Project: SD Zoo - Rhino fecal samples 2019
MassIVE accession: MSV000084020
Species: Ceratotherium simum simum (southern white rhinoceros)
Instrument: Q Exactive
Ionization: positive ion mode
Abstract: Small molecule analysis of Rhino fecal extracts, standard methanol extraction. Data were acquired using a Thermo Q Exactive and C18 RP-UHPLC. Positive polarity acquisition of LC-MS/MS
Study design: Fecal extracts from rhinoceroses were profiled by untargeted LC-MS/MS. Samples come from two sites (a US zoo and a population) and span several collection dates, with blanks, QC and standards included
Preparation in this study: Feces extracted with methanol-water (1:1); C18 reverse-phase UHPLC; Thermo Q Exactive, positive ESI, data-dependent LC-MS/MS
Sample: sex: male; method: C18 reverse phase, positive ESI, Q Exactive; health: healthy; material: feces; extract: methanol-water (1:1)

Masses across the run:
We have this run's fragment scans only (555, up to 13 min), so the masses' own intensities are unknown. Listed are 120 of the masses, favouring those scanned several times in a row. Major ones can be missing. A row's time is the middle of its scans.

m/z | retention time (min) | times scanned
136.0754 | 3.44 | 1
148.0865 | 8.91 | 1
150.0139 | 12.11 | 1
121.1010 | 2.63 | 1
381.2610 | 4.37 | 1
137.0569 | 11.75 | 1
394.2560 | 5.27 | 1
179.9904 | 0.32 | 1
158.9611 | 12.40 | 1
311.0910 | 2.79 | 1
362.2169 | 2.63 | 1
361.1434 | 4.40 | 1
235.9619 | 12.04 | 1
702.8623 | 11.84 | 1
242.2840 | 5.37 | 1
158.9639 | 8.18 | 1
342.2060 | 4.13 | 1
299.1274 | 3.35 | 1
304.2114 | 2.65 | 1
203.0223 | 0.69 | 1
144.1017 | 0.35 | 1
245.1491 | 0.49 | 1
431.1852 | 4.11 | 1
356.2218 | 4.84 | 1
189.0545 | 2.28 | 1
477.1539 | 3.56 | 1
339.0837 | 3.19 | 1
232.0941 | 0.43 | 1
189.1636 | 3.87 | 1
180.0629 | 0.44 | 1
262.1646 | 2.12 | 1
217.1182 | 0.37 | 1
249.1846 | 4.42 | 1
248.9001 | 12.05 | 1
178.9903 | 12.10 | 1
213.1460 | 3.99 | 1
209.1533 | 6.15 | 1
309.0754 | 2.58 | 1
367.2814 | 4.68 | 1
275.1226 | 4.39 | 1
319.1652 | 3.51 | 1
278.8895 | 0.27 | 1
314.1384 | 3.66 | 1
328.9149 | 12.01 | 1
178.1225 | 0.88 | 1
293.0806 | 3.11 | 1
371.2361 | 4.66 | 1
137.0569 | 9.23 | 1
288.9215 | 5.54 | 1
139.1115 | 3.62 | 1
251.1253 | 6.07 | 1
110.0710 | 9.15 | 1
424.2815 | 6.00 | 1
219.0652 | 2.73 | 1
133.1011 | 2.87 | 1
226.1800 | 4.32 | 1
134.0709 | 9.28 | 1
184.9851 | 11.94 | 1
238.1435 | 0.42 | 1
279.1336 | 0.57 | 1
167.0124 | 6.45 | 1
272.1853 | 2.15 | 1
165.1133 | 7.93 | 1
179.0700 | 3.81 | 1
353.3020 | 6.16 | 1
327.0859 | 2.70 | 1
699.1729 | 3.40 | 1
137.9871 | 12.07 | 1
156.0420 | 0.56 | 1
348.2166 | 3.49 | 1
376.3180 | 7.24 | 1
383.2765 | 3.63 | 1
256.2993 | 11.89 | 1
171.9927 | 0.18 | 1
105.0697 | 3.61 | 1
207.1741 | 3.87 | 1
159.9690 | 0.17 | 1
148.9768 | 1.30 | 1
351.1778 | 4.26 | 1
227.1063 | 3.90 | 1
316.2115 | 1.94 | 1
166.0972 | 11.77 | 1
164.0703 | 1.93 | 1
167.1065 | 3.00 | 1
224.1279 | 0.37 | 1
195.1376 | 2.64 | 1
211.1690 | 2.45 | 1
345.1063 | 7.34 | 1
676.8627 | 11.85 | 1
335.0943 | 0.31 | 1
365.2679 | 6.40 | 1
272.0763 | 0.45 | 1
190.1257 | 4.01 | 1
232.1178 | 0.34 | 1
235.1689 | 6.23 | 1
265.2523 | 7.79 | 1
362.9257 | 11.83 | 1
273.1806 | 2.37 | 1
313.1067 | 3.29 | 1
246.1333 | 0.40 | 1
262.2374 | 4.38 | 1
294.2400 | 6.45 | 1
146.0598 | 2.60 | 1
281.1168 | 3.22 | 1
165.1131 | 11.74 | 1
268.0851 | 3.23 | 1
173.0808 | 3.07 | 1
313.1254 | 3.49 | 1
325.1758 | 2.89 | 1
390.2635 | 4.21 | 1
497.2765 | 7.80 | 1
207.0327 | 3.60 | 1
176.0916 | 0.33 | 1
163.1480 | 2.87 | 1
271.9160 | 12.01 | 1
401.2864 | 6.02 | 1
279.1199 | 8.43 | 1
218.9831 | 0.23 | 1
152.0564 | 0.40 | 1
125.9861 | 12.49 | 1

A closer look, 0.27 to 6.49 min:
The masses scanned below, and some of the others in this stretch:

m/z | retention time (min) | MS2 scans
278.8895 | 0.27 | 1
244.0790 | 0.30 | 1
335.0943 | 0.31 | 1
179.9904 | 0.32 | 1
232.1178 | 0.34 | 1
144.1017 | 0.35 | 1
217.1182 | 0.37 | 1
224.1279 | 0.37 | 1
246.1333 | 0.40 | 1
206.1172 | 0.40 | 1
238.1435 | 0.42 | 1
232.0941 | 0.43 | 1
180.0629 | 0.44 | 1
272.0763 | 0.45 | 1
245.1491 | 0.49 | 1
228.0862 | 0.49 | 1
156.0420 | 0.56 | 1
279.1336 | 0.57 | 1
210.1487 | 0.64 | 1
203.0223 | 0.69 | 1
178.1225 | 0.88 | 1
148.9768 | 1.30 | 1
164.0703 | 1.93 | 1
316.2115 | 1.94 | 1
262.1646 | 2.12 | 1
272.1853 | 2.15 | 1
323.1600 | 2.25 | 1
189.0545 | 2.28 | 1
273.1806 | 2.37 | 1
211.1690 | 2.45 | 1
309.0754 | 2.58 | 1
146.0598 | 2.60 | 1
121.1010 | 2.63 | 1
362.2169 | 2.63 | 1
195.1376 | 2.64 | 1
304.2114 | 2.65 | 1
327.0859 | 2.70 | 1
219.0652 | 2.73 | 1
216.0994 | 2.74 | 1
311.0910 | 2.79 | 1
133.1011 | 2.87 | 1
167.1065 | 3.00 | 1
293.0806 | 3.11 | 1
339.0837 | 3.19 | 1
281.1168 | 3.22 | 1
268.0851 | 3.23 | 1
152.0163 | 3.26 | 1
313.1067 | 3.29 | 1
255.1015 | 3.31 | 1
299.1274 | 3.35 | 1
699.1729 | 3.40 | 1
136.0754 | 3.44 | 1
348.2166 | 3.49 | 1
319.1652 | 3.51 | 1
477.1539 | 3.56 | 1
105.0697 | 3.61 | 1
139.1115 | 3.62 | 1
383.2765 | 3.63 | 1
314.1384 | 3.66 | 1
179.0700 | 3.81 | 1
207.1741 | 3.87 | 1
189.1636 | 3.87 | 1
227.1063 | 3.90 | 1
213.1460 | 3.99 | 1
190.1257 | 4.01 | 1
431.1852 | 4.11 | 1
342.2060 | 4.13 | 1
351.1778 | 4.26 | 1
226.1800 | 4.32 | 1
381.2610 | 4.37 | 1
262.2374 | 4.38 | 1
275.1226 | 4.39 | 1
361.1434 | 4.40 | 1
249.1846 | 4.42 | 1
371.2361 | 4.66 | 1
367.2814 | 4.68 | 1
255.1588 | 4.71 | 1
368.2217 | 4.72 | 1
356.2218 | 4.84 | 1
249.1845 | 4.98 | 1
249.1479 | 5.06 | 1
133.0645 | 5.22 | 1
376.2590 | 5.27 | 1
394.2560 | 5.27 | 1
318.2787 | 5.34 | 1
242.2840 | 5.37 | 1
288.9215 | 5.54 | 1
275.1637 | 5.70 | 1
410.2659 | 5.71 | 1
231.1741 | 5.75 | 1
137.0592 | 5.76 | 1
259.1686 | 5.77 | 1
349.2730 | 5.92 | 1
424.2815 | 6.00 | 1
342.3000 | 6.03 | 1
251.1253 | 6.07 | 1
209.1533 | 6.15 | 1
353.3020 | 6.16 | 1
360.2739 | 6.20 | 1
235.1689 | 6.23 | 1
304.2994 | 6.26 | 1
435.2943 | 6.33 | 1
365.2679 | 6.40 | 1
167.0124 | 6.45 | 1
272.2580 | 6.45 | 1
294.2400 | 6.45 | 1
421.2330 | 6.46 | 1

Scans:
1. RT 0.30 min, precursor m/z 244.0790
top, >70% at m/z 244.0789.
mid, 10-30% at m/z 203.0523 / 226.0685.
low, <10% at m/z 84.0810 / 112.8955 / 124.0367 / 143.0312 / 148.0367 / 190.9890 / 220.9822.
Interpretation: Ion C8H15NNaO6+, likely [M+Na]+ of C8H15NO6; structure open. Likely class: Organooxygen compounds.
Peaks:
- 244.0789 precursor
- 226.0685 C8H13NNaO5+ (H2O lost)
- 203.0523 C6H12NaO6+ (C2H3N lost)
- 143.0312 C4H8NaO4+
- 124.0367 C4H7NNaO2+
- 84.0810 C5H10N+
Candidates for C8H15NO6 [M+Na]+, with the chance of each:
- N-Acetyl-D-Mannosamine, CC(=O)NC(C=O)C(O)C(O)C(O)CO 0.20
- N#CCC(O)C(O)C(O)C(O)C(O)CO (in silico) 0.09
- N-acetylglucosamine, CC(=O)NC1C(O)OC(CO)C(O)C1O 0.07
- none of these 0.64

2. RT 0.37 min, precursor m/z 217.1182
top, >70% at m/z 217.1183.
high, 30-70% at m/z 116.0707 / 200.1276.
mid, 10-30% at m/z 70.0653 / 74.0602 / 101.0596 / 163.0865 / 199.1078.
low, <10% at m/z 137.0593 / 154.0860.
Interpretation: Ion C9H17N2O4+, likely [M+H]+ of C9H16N2O4; structure open. Likely class: Carboxylic acids and derivatives.
Peaks:
- 217.1183 precursor
- 199.1078 C9H15N2O3+ (H2O lost)
- 163.0865 C9H11N2O+ (3 H2O lost)
- 154.0860 C8H12NO2+ (CH5NO2 lost)
- 137.0593 C8H9O2+
- 116.0707 C5H10NO2+
- 101.0596 C5H9O2+
- 74.0602 C3H8NO+
- 70.0653 C4H8N+

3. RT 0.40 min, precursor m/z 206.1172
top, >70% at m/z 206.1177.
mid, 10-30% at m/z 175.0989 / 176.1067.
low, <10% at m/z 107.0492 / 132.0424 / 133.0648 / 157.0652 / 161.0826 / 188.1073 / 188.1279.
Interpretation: Composition C12H16NO2+; not identified further.
Peaks:
- 206.1177 precursor
- 188.1073 C12H14NO+ (H2O lost)
- 176.1067 C11H14NO+ (CH2O lost)
- 175.0989 C11H13NO+•
- 161.0826 C10H11NO+•
- 157.0652 C11H9O+
- 133.0648 C9H9O+ (C3H7NO lost)
- 107.0492 C7H7O+ (C5H9NO lost)

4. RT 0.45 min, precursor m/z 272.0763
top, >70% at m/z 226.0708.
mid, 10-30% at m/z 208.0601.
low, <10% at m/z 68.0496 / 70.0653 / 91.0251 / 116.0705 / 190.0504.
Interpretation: Ion C11H14NO7+, likely [M+H]+ of C11H13NO7; structure open. Likely class: Carboxylic acids and derivatives.
Peaks:
- 226.0708 C10H12NO5+ (CH2O2 lost)
- 208.0601 C10H10NO4+ (CH2O2 + H2O lost)
- 190.0504 C10H8NO3+
- 116.0705 C5H10NO2+
- 70.0653 C4H8N+
- 68.0496 C4H6N+
Candidates for C11H13NO7 [M+H]+, with the chance of each:
- O=C(O)C1CCCN1c1c(O)c(O)c(O)c(O)c1O 0.04
- O=C(O)C=C(CC(=O)N1CCCC1C(=O)O)C(=O)O (in silico) 0.03
- O=C(O)CCC(Nc1cc(O)c(O)c(O)c1)C(=O)O (in silico) 0.03
- none of these 0.90

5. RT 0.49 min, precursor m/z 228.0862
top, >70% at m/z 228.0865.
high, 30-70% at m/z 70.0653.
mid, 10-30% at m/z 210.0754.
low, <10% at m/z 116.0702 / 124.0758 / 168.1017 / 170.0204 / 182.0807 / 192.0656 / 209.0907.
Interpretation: Ion C10H14NO5+, likely [M+H]+ of C10H13NO5; structure open. Likely class: Carboxylic acids and derivatives.
Peaks:
- 228.0865 precursor
- 210.0754 C10H12NO4+ (H2O lost)
- 192.0656 C10H10NO3+ (2 H2O lost)
- 182.0807 C9H12NO3+ (CH2O2 lost)
- 170.0204 C7H6O5+•
- 124.0758 C7H10NO+
- 116.0702 C5H10NO2+
- 70.0653 C4H8N+

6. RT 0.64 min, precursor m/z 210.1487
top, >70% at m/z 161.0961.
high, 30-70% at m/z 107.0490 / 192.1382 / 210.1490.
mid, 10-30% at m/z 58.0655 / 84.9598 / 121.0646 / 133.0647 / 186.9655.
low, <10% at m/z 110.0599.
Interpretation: Ion C12H20NO2+, likely [M+H]+ of C12H19NO2; structure open.
Peaks:
- 210.1490 precursor
- 192.1382 C12H18NO+ (H2O lost)
- 161.0961 C11H13O+
- 133.0647 C9H9O+
- 121.0646 C8H9O+ (C4H11NO lost)
- 110.0599 C6H8NO+
- 107.0490 C7H7O+
- 58.0655 C3H8N+

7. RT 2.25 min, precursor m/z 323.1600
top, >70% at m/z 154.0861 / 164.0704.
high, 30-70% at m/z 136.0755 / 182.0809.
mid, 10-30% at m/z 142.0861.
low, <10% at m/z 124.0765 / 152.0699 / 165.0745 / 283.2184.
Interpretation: Composition C16H23N2O5+; not identified further.
Peaks:
- 182.0809 C9H12NO3+
- 164.0704 C9H10NO2+
- 154.0861 C8H12NO2+
- 152.0699 C8H10NO2+
- 142.0861 C7H12NO2+
- 136.0755 C8H10NO+
- 124.0765 C7H10NO+

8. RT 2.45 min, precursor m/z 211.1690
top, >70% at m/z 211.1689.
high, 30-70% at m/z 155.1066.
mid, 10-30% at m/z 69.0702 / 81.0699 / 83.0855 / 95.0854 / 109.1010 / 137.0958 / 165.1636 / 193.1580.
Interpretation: Ion C13H23O2+, likely [M+H]+ of C13H22O2; structure open.
Peaks:
- 211.1689 precursor
- 193.1580 C13H21O+ (H2O lost)
- 165.1636 C12H21+ (CH2O2 lost)
- 155.1066 C9H15O2+ (C4H8 lost)
- 137.0958 C9H13O+ (C4H10O lost)
- 109.1010 C8H13+
- 95.0854 C7H11+
- 83.0855 C6H11+
- 81.0699 C6H9+
- 69.0702 C5H9+

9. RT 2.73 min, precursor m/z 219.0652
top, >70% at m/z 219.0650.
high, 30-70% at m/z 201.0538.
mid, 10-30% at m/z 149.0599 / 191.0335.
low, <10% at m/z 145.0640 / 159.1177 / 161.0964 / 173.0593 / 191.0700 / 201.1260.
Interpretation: Ion C12H11O4+, likely [M+H]+ of C12H10O4; structure open.
Peaks:
- 219.0650 precursor
- 201.0538 C12H9O3+ (H2O lost)
- 191.0700 C11H11O3+ (CO lost)
- 191.0335 C10H7O4+ (C2H4 lost)
- 173.0593 C11H9O2+ (CH2O2 lost)
- 149.0599 C9H9O2+ (C3H2O2 lost)
- 145.0640 C10H9O+ (C2H2O3 lost)

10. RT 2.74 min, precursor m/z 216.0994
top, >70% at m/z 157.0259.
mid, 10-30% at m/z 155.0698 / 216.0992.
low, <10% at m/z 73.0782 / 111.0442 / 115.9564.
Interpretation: Composition C11H15NNaO2+; not identified further. This ion alone may not settle the call.
Peaks:
- 216.0992 precursor
- 157.0259 C8H6NaO2+ (C3H9N lost)
- 155.0698 C9H10NNa+•
- 111.0442 C6H7O2+

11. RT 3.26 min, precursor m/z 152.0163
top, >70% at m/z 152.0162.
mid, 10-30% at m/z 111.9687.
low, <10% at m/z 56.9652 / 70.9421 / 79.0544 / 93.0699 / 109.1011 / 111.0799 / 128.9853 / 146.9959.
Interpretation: Unknown.

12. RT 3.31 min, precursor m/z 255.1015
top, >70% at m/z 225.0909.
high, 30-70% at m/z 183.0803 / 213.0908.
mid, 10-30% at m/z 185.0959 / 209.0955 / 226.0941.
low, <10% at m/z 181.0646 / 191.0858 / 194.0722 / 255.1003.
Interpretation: Ion C16H15O3+, likely [M+H]+ of C16H14O3; structure open.
Peaks:
- 255.1003 precursor
- 225.0909 C15H13O2+ (CH2O lost)
- 213.0908 C14H13O2+ (C2H2O lost)
- 209.0955 C15H13O+ (CH2O2 lost)
- 191.0858 C15H11+ (CH2O2 + H2O lost)
- 185.0959 C13H13O+ (C3H2O2 lost)
- 183.0803 C13H11O+ (C3H4O2 lost)
- 181.0646 C13H9O+ (C3H6O2 lost)

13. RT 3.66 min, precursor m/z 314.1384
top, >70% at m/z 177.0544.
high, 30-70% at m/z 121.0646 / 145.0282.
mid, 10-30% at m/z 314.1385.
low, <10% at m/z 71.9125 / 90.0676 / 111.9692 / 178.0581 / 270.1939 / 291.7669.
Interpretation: Composition C18H20NO4+; not identified further. Likely class: Phenols.
Peaks:
- 314.1385 precursor
- 177.0544 C10H9O3+
- 145.0282 C9H5O2+
- 121.0646 C8H9O+

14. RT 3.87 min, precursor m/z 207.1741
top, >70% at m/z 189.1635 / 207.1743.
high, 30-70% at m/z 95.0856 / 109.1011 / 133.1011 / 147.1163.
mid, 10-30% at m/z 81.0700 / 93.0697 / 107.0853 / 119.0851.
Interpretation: Composition C14H23O+; not identified further.
Peaks:
- 207.1743 precursor
- 189.1635 C14H21+ (H2O lost)
- 147.1163 C11H15+ (C3H8O lost)
- 133.1011 C10H13+ (C4H10O lost)
- 119.0851 C9H11+ (C5H12O lost)
- 109.1011 C8H13+ (C6H10O lost)
- 107.0853 C8H11+
- 95.0856 C7H11+
- 93.0697 C7H9+
- 81.0700 C6H9+

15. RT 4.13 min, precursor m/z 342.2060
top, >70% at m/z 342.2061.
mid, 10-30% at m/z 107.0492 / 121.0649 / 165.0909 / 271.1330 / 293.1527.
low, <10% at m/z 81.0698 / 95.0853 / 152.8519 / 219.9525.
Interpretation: Ion formula probably C21H28NO3+.
Peaks:
- 342.2061 precursor
- 293.1527 C20H21O2+
- 271.1330 C17H19O3+ (C4H9N lost)
- 165.0909 C10H13O2+
- 121.0649 C8H9O+
- 107.0492 C7H7O+
- 95.0853 C7H11+
- 81.0698 C6H9+

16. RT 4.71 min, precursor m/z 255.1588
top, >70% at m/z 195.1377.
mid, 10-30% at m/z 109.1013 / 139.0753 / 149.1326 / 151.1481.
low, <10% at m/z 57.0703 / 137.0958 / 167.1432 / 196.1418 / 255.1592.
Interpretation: Composition C14H23O4+; not identified further.
Peaks:
- 255.1592 precursor
- 195.1377 C12H19O2+ (C2H4O2 lost)
- 167.1432 C11H19O+ (C3H4O3 lost)
- 151.1481 C11H19+
- 149.1326 C11H17+
- 139.0753 C8H11O2+
- 137.0958 C9H13O+
- 109.1013 C8H13+
- 57.0703 C4H9+

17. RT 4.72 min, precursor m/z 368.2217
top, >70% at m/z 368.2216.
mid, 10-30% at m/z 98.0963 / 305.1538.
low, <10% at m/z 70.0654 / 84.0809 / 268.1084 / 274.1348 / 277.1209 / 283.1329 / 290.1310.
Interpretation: Ion formula probably C23H30NO3+.
Peaks:
- 368.2216 precursor
- 305.1538 C21H21O2+
- 283.1329 C18H19O3+ (C5H11N lost)
- 274.1348 C20H18O+•
- 268.1084 C17H16O3+•
- 98.0963 C6H12N+
- 84.0809 C5H10N+
- 70.0654 C4H8N+

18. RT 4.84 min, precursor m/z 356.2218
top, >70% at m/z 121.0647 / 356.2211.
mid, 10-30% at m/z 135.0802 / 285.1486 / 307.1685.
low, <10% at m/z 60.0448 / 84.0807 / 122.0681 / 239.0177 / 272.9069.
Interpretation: Composition C22H30NO3+; not identified further.
Peaks:
- 356.2211 precursor
- 307.1685 C21H23O2+
- 285.1486 C18H21O3+ (C4H9N lost)
- 135.0802 C9H11O+
- 121.0647 C8H9O+
- 84.0807 C5H10N+
- 60.0448 C2H6NO+

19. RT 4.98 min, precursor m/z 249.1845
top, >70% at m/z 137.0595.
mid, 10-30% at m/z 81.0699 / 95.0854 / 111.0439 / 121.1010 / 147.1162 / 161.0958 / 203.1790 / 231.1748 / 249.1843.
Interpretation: Composition C16H25O2+; not identified further.
Peaks:
- 249.1843 precursor
- 231.1748 C16H23O+ (H2O lost)
- 203.1790 C15H23+ (CH2O2 lost)
- 161.0958 C11H13O+ (C5H12O lost)
- 147.1162 C11H15+
- 137.0595 C8H9O2+
- 121.1010 C9H13+
- 111.0439 C6H7O2+
- 95.0854 C7H11+
- 81.0699 C6H9+

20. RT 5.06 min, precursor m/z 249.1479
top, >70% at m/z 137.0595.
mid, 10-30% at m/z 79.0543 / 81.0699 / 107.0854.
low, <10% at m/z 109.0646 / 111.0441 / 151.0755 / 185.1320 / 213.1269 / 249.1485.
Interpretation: Composition C15H21O3+; not identified further.
Peaks:
- 249.1485 precursor
- 213.1269 C15H17O+ (2 H2O lost)
- 185.1320 C14H17+ (CH2O2 + H2O lost)
- 151.0755 C9H11O2+ (C6H10O lost)
- 137.0595 C8H9O2+
- 111.0441 C6H7O2+
- 109.0646 C7H9O+
- 107.0854 C8H11+
- 81.0699 C6H9+
- 79.0543 C6H7+

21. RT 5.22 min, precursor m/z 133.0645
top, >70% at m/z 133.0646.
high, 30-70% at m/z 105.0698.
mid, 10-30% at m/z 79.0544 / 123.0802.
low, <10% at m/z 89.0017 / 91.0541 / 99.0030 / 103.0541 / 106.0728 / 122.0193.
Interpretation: Composition C9H9O+; not identified further. Likely class: Benzene and substituted derivatives.
Peaks:
- 133.0646 precursor
- 105.0698 C8H9+ (CO lost)
- 103.0541 C8H7+ (CH2O lost)
- 91.0541 C7H7+ (C2H2O lost)
- 79.0544 C6H7+ (C3H2O lost)

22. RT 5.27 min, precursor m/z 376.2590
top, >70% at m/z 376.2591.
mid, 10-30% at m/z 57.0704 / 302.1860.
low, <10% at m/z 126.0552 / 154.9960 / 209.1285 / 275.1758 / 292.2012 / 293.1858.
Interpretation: Composition C21H34N3O3+; not identified further. Likely class: Benzene and substituted derivatives.
Peaks:
- 376.2591 precursor
- 302.1860 C17H24N3O2+ (C4H10O lost)
- 293.1858 C16H25N2O3+ (C5H9N lost)
- 292.2012 C16H26N3O2+ (C5H8O lost)
- 275.1758 C16H23N2O2+
- 209.1285 C11H17N2O2+
- 126.0552 C6H8NO2+
- 57.0704 C4H9+

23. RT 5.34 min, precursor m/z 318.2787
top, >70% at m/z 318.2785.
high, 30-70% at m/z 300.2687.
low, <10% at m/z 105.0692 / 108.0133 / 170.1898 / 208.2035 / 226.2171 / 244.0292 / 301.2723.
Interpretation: Composition C21H36NO+; not identified further. Likely class: Organonitrogen compounds.
Peaks:
- 318.2785 precursor
- 300.2687 C21H34N+ (H2O lost)
- 226.2171 C14H28NO+ (C7H8 lost)
- 170.1898 C11H24N+
- 105.0692 C8H9+

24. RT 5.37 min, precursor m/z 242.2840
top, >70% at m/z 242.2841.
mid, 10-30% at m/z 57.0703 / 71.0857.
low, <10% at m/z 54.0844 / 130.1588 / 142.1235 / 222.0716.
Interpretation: Composition C16H36N+; not identified further. Likely class: Organonitrogen compounds.
Peaks:
- 242.2841 precursor
- 130.1588 C8H20N+
- 71.0857 C5H11+
- 57.0703 C4H9+

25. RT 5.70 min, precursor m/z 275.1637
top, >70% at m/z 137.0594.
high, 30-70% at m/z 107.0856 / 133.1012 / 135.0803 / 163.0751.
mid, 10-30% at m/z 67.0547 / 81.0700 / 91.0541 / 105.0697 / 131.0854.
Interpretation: Composition C17H23O3+; not identified further.
Peaks:
- 163.0751 C10H11O2+
- 137.0594 C8H9O2+
- 135.0803 C9H11O+
- 133.1012 C10H13+
- 131.0854 C10H11+
- 107.0856 C8H11+
- 105.0697 C8H9+
- 91.0541 C7H7+
- 81.0700 C6H9+
- 67.0547 C5H7+

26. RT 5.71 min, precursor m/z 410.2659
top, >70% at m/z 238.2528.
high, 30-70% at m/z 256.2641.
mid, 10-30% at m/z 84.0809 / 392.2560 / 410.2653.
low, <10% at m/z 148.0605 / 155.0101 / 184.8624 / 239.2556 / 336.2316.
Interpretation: [M+H]+ of LPE O-14:1, C19H40NO6P.
Peaks:
- 410.2653 precursor
- 392.2560 C19H39NO5P+ (H2O lost)
- 256.2641 C16H34NO+
- 238.2528 C16H32N+
- 155.0101 C3H8O5P+
- 84.0809 C5H10N+

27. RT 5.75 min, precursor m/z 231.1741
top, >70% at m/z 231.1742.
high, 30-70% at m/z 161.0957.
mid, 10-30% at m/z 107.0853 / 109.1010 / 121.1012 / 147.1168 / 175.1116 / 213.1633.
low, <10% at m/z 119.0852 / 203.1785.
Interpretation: Ion C16H23O+, likely [M+H]+ of C16H22O; structure open.
Peaks:
- 231.1742 precursor
- 213.1633 C16H21+ (H2O lost)
- 203.1785 C15H23+ (CO lost)
- 175.1116 C12H15O+ (C4H8 lost)
- 161.0957 C11H13O+ (C5H10 lost)
- 147.1168 C11H15+ (C5H8O lost)
- 121.1012 C9H13+
- 119.0852 C9H11+
- 109.1010 C8H13+
- 107.0853 C8H11+
Candidates for C16H22O [M+H]+, with the chance of each:
- C=C(C)C1CC2(C)C(=O)C3(C)CC(=C)C2C1C3 0.15
- CC1(C)CCCC2(C)C(c3ccoc3)=CCC12 0.15
- C=CC1(C)CCC2C(=C)C(=O)CC2C1C(=C)C 0.05
- C=CC=C(C)C=CC1=C(C)C(=O)CCC1(C)C 0.04
- C=C1CC2(C)C=CC1C(C)(CC=C(C)C)C2=O 0.03
- none of these 0.58

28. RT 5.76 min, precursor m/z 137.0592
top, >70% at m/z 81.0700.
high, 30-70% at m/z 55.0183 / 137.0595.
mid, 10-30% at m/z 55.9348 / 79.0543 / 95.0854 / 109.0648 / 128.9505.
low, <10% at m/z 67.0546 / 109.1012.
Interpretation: Composition C8H9O2+; not identified further.
Peaks:
- 137.0595 precursor
- 109.0648 C7H9O+ (CO lost)
- 81.0700 C6H9+ (C2O2 lost)
- 79.0543 C6H7+ (C2H2O2 lost)
- 67.0546 C5H7+ (C3H2O2 lost)
- 55.0183 C3H3O+ (C5H6O lost)

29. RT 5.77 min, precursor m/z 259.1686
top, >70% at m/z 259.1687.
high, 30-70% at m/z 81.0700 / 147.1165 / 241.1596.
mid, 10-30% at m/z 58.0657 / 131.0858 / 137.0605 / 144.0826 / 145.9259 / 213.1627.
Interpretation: Composition C17H23O2+; not identified further.

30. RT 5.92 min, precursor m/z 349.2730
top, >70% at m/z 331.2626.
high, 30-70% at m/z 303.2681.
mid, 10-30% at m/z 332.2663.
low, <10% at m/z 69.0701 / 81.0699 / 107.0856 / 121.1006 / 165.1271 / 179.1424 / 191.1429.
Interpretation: Composition C22H37O3+; not identified further.
Peaks:
- 331.2626 C22H35O2+ (H2O lost)
- 303.2681 C21H35O+ (CH2O2 lost)
- 191.1429 C13H19O+
- 179.1424 C12H19O+
- 165.1271 C11H17O+
- 121.1006 C9H13+
- 107.0856 C8H11+
- 81.0699 C6H9+
- 69.0701 C5H9+

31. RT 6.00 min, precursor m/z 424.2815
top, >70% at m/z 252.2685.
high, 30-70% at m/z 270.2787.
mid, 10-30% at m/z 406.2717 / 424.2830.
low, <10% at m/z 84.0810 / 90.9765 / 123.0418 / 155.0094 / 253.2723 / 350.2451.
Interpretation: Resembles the [M+H]+ spectrum of LPE O-16:1 (m/z 438.2979); the precursor differs by -CH2. Ion C20H43NO6P+, neutral C20H42NO6P. Suggests one CH2 fewer (demethylated form or lower homolog). The formula is firmer than the structure.
Peaks:
- 424.2830 precursor
- 406.2717 C20H41NO5P+ (H2O lost)
- 350.2451 C17H37NO4P+ (C3H6O2 lost)
- 270.2787 C17H36NO+
- 252.2685 C17H34N+
- 155.0094 C3H8O5P+
- 84.0810 C5H10N+

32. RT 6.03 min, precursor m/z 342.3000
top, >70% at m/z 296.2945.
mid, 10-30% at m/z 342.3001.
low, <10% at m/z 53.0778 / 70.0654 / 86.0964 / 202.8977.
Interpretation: Composition C20H40NO3+; not identified further. Likely class: Carboxylic acids and derivatives.
Peaks:
- 342.3001 precursor
- 296.2945 C19H38NO+ (CH2O2 lost)
- 86.0964 C5H12N+
- 70.0654 C4H8N+
Candidates for C20H39NO3 [M+H]+, with the chance of each:
- 2-acetamidooctadecanoic acid, CCCCCCCCCCCCCCCCC(NC(C)=O)C(=O)O 0.15
- 3-methyl-2-(tetradecanoylamino)pentanoic acid, CCCCCCCCCCCCCC(=O)NC(C(=O)O)C(C)CC 0.04
- none of these 0.81

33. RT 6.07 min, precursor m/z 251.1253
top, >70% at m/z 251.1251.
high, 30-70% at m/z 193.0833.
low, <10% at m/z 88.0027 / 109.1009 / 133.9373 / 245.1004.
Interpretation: Composition C12H20NaO4+; not identified further.
Peaks:
- 251.1251 precursor
- 193.0833 C9H14NaO3+ (C3H6O lost)
- 109.1009 C8H13+

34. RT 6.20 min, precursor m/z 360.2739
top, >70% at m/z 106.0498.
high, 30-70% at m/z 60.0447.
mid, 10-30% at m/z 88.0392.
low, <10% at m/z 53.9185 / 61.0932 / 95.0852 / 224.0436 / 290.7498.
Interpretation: Ion C19H38NO5+, likely [M+H]+ of C19H37NO5; structure open. Likely class: Carboxylic acids and derivatives.
Peaks:
- 106.0498 C3H8NO3+
- 95.0852 C7H11+
- 88.0392 C3H6NO2+
- 60.0447 C2H6NO+
Candidates for C19H37NO5 [M+H]+, with the chance of each:
- O=C(CCCCCCCCCCCCCCCO)NC(CO)C(=O)O (in silico) 0.10
- 3-hydroxyhexadecanoyl serine, CCCCCCCCCCCCCC(O)CC(=O)NC(CO)C(=O)O (in silico) 0.04
- none of these 0.86

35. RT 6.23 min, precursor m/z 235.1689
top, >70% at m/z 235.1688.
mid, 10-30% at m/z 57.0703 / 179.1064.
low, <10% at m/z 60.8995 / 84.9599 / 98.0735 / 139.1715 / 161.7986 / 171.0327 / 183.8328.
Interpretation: Ion C15H23O2+, likely [M+H]+ of C15H22O2; structure open.
Peaks:
- 235.1688 precursor
- 179.1064 C11H15O2+ (C4H8 lost)
- 57.0703 C4H9+
Candidates for C15H22O2 [M+H]+, with the chance of each:
- 3,5-Ditert-butyl-4-hydroxybenzaldehyde, CC(C)(C)c1cc(C=O)cc(C(C)(C)C)c1O 0.47
- 3,5-Di-tert-butylsalicylaldehyde, CC(C)(C)c1cc(C=O)c(O)c(C(C)(C)C)c1 0.06
- none of these 0.47

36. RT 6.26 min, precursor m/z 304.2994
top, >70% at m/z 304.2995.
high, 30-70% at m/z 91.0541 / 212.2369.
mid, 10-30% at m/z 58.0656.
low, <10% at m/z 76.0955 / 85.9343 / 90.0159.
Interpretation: Composition C21H38N+; not identified further. Likely class: Benzene and substituted derivatives.
Peaks:
- 304.2995 precursor
- 212.2369 C14H30N+ (C7H8 lost)
- 91.0541 C7H7+
- 58.0656 C3H8N+

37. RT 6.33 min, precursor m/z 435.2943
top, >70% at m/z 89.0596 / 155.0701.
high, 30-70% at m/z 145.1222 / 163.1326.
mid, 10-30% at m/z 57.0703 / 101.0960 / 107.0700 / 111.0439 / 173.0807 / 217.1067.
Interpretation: C22H42O8, seen as [M+H]+. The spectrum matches Bis[2-(2-butoxyethoxy)ethyl] hexandioate, C(CC)COCCOCCOC(=O)CCCCC(=O)OCCOCCOCCCC (MSI level 2). Isomers are not excluded.
Peaks:
- 217.1067 C10H17O5+
- 173.0807 C8H13O4+
- 163.1326 C8H19O3+
- 155.0701 C8H11O3+
- 145.1222 C8H17O2+
- 111.0439 C6H7O2+
- 107.0700 C4H11O3+
- 101.0960 C6H13O+
- 89.0596 C4H9O2+
- 57.0703 C4H9+

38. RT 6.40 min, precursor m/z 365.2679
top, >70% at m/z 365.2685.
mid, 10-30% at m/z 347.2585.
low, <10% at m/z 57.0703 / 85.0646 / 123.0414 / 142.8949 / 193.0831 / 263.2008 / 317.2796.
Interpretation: Composition C22H37O4+; not identified further.
Peaks:
- 365.2685 precursor
- 347.2585 C22H35O3+ (H2O lost)
- 263.2008 C17H27O2+
- 85.0646 C5H9O+
- 57.0703 C4H9+
Candidates for C22H36O4 [M+H]+, with the chance of each:
- CC(C)CCC(=O)C1(C)C(O)=C(C(=O)CC(C)C)C(=O)C1CCC(C)C 0.09
- CC(C)CCC1=C(O)C(C)(CCC(C)C)C(=O)C(C(=O)CC(C)C)=C1O 0.05
- none of these 0.86

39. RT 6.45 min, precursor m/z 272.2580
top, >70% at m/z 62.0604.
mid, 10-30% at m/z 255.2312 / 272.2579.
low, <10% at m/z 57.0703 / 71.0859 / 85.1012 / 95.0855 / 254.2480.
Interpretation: Fragments are those of a N-acylethanolamine. Mass fits NAE 14:0, C16H33NO2, as [M+H]+. The spectrum gives chain length, not branching or attachment site.
Peaks:
- 272.2579 precursor
- 255.2312 C16H31O2+ (NH3 lost)
- 71.0859 C5H11+
- 62.0604 C2H8NO+
- 57.0703 C4H9+

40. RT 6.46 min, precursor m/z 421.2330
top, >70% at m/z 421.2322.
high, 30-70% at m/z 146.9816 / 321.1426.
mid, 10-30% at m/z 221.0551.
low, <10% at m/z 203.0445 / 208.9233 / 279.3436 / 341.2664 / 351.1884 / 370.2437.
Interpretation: Ion C18H39NaO7P+, likely [M+Na]+ of C18H39O7P; structure open. Likely class: Organic phosphoric acids and derivatives.
Peaks:
- 421.2322 precursor
- 341.2664 C18H38NaO4+ (HPO3 lost)
- 321.1426 C12H27NaO6P+
- 221.0551 C6H15NaO5P+
- 203.0445 C6H13NaO4P+
- 146.9816 C2H5NaO4P+
Candidates for C18H39O7P [M+Na]+, with the chance of each:
- Tri(butoxyethyl)phosphate, CCCCOCCOP(=O)(OCCOCCCC)OCCOCCCC 0.17
- none of these 0.83

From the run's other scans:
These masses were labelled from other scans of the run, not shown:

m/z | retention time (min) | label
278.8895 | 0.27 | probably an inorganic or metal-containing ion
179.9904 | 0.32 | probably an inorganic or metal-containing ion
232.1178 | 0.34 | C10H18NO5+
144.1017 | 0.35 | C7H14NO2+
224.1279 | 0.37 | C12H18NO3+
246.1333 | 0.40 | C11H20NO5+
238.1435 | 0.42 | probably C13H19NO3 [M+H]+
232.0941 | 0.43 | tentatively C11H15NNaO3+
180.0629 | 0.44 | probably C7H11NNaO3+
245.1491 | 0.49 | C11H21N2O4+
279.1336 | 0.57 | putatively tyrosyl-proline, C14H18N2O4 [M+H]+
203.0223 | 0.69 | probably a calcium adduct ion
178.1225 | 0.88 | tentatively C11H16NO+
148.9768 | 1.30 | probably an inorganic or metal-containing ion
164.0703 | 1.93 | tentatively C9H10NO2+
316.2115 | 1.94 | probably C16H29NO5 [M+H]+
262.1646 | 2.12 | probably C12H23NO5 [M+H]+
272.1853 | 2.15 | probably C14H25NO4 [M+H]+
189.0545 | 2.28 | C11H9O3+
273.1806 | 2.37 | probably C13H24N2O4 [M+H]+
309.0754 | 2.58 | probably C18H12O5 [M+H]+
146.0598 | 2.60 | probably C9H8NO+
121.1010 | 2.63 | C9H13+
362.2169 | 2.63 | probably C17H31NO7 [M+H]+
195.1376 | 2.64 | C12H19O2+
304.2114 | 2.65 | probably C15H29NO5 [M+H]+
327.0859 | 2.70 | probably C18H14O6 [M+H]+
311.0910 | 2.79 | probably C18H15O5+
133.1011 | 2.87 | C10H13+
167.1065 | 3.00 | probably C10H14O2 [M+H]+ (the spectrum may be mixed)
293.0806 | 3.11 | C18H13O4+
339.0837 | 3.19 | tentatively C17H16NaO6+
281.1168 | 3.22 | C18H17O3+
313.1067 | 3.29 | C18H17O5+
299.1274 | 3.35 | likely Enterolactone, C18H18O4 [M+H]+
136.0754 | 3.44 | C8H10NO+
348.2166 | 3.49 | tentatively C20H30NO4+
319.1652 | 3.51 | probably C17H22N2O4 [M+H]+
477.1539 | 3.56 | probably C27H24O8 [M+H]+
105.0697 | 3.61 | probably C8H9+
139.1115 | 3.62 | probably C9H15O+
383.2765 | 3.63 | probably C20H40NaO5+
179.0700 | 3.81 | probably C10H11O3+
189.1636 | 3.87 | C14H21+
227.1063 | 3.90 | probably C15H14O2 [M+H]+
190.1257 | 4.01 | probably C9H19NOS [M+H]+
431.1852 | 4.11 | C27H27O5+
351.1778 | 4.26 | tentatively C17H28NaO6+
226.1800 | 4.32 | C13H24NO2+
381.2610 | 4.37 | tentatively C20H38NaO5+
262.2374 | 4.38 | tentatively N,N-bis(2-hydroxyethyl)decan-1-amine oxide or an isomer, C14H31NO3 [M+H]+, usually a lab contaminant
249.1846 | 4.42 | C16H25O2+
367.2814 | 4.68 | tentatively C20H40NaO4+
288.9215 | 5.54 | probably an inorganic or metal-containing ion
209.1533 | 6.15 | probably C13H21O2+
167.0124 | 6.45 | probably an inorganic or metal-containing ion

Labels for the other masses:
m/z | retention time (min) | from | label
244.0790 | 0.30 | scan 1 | probably C8H15NO6 [M+Na]+
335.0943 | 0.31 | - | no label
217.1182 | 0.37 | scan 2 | probably C9H16N2O4 [M+H]+
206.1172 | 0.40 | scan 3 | C12H16NO2+
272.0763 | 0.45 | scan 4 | probably C11H13NO7 [M+H]+
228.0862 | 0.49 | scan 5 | probably C10H13NO5 [M+H]+
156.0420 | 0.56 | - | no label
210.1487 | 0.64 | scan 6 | probably C12H19NO2 [M+H]+
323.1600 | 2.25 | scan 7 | C16H23N2O5+
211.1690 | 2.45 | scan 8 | probably C13H22O2 [M+H]+
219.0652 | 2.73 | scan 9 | probably C12H10O4 [M+H]+
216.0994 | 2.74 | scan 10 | probably C11H15NNaO2+
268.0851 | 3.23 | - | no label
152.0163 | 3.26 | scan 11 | no label
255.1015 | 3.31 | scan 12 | probably C16H14O3 [M+H]+
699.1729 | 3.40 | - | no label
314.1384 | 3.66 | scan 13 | C18H20NO4+
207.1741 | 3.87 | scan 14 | C14H23O+
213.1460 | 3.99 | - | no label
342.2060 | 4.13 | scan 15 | tentatively C21H28NO3+
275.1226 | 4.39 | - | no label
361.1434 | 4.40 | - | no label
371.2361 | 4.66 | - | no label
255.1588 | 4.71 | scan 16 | C14H23O4+
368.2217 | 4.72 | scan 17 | tentatively C23H30NO3+
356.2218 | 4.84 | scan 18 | C22H30NO3+
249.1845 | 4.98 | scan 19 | C16H25O2+
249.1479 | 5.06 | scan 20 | C15H21O3+
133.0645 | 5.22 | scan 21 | C9H9O+
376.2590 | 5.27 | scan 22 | C21H34N3O3+
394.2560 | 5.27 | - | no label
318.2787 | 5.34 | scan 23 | C21H36NO+
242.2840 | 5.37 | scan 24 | C16H36N+
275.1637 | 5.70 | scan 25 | C17H23O3+
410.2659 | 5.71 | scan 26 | LPE O-14:1, C19H40NO6P [M+H]+
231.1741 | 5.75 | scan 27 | probably C16H22O [M+H]+
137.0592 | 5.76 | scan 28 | C8H9O2+
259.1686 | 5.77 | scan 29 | probably C17H23O2+
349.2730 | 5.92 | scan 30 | C22H37O3+
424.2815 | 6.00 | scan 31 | probably C20H42NO6P [M+H]+
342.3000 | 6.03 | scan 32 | C20H40NO3+
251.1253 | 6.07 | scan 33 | C12H20NaO4+
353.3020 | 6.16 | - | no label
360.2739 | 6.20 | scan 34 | probably C19H37NO5 [M+H]+
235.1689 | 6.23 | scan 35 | probably C15H22O2 [M+H]+
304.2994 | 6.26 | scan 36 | C21H38N+
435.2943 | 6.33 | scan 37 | putatively Bis[2-(2-butoxyethoxy)ethyl] hexandioate, C22H42O8 [M+H]+, usually a lab contaminant
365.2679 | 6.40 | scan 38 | C22H37O4+
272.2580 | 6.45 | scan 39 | NAE 14:0, C16H33NO2 [M+H]+
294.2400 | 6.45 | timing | probably [M+Na]+ of the molecule that gives 272.2580 (NAE 14:0)
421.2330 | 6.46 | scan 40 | probably C18H39O7P [M+Na]+

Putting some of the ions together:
- At 6.45 min, 2 masses probably come from one molecule, NAE 14:0 (C16H33NO2): 272.2580 [M+H]+ and 294.2400 [M+Na]+.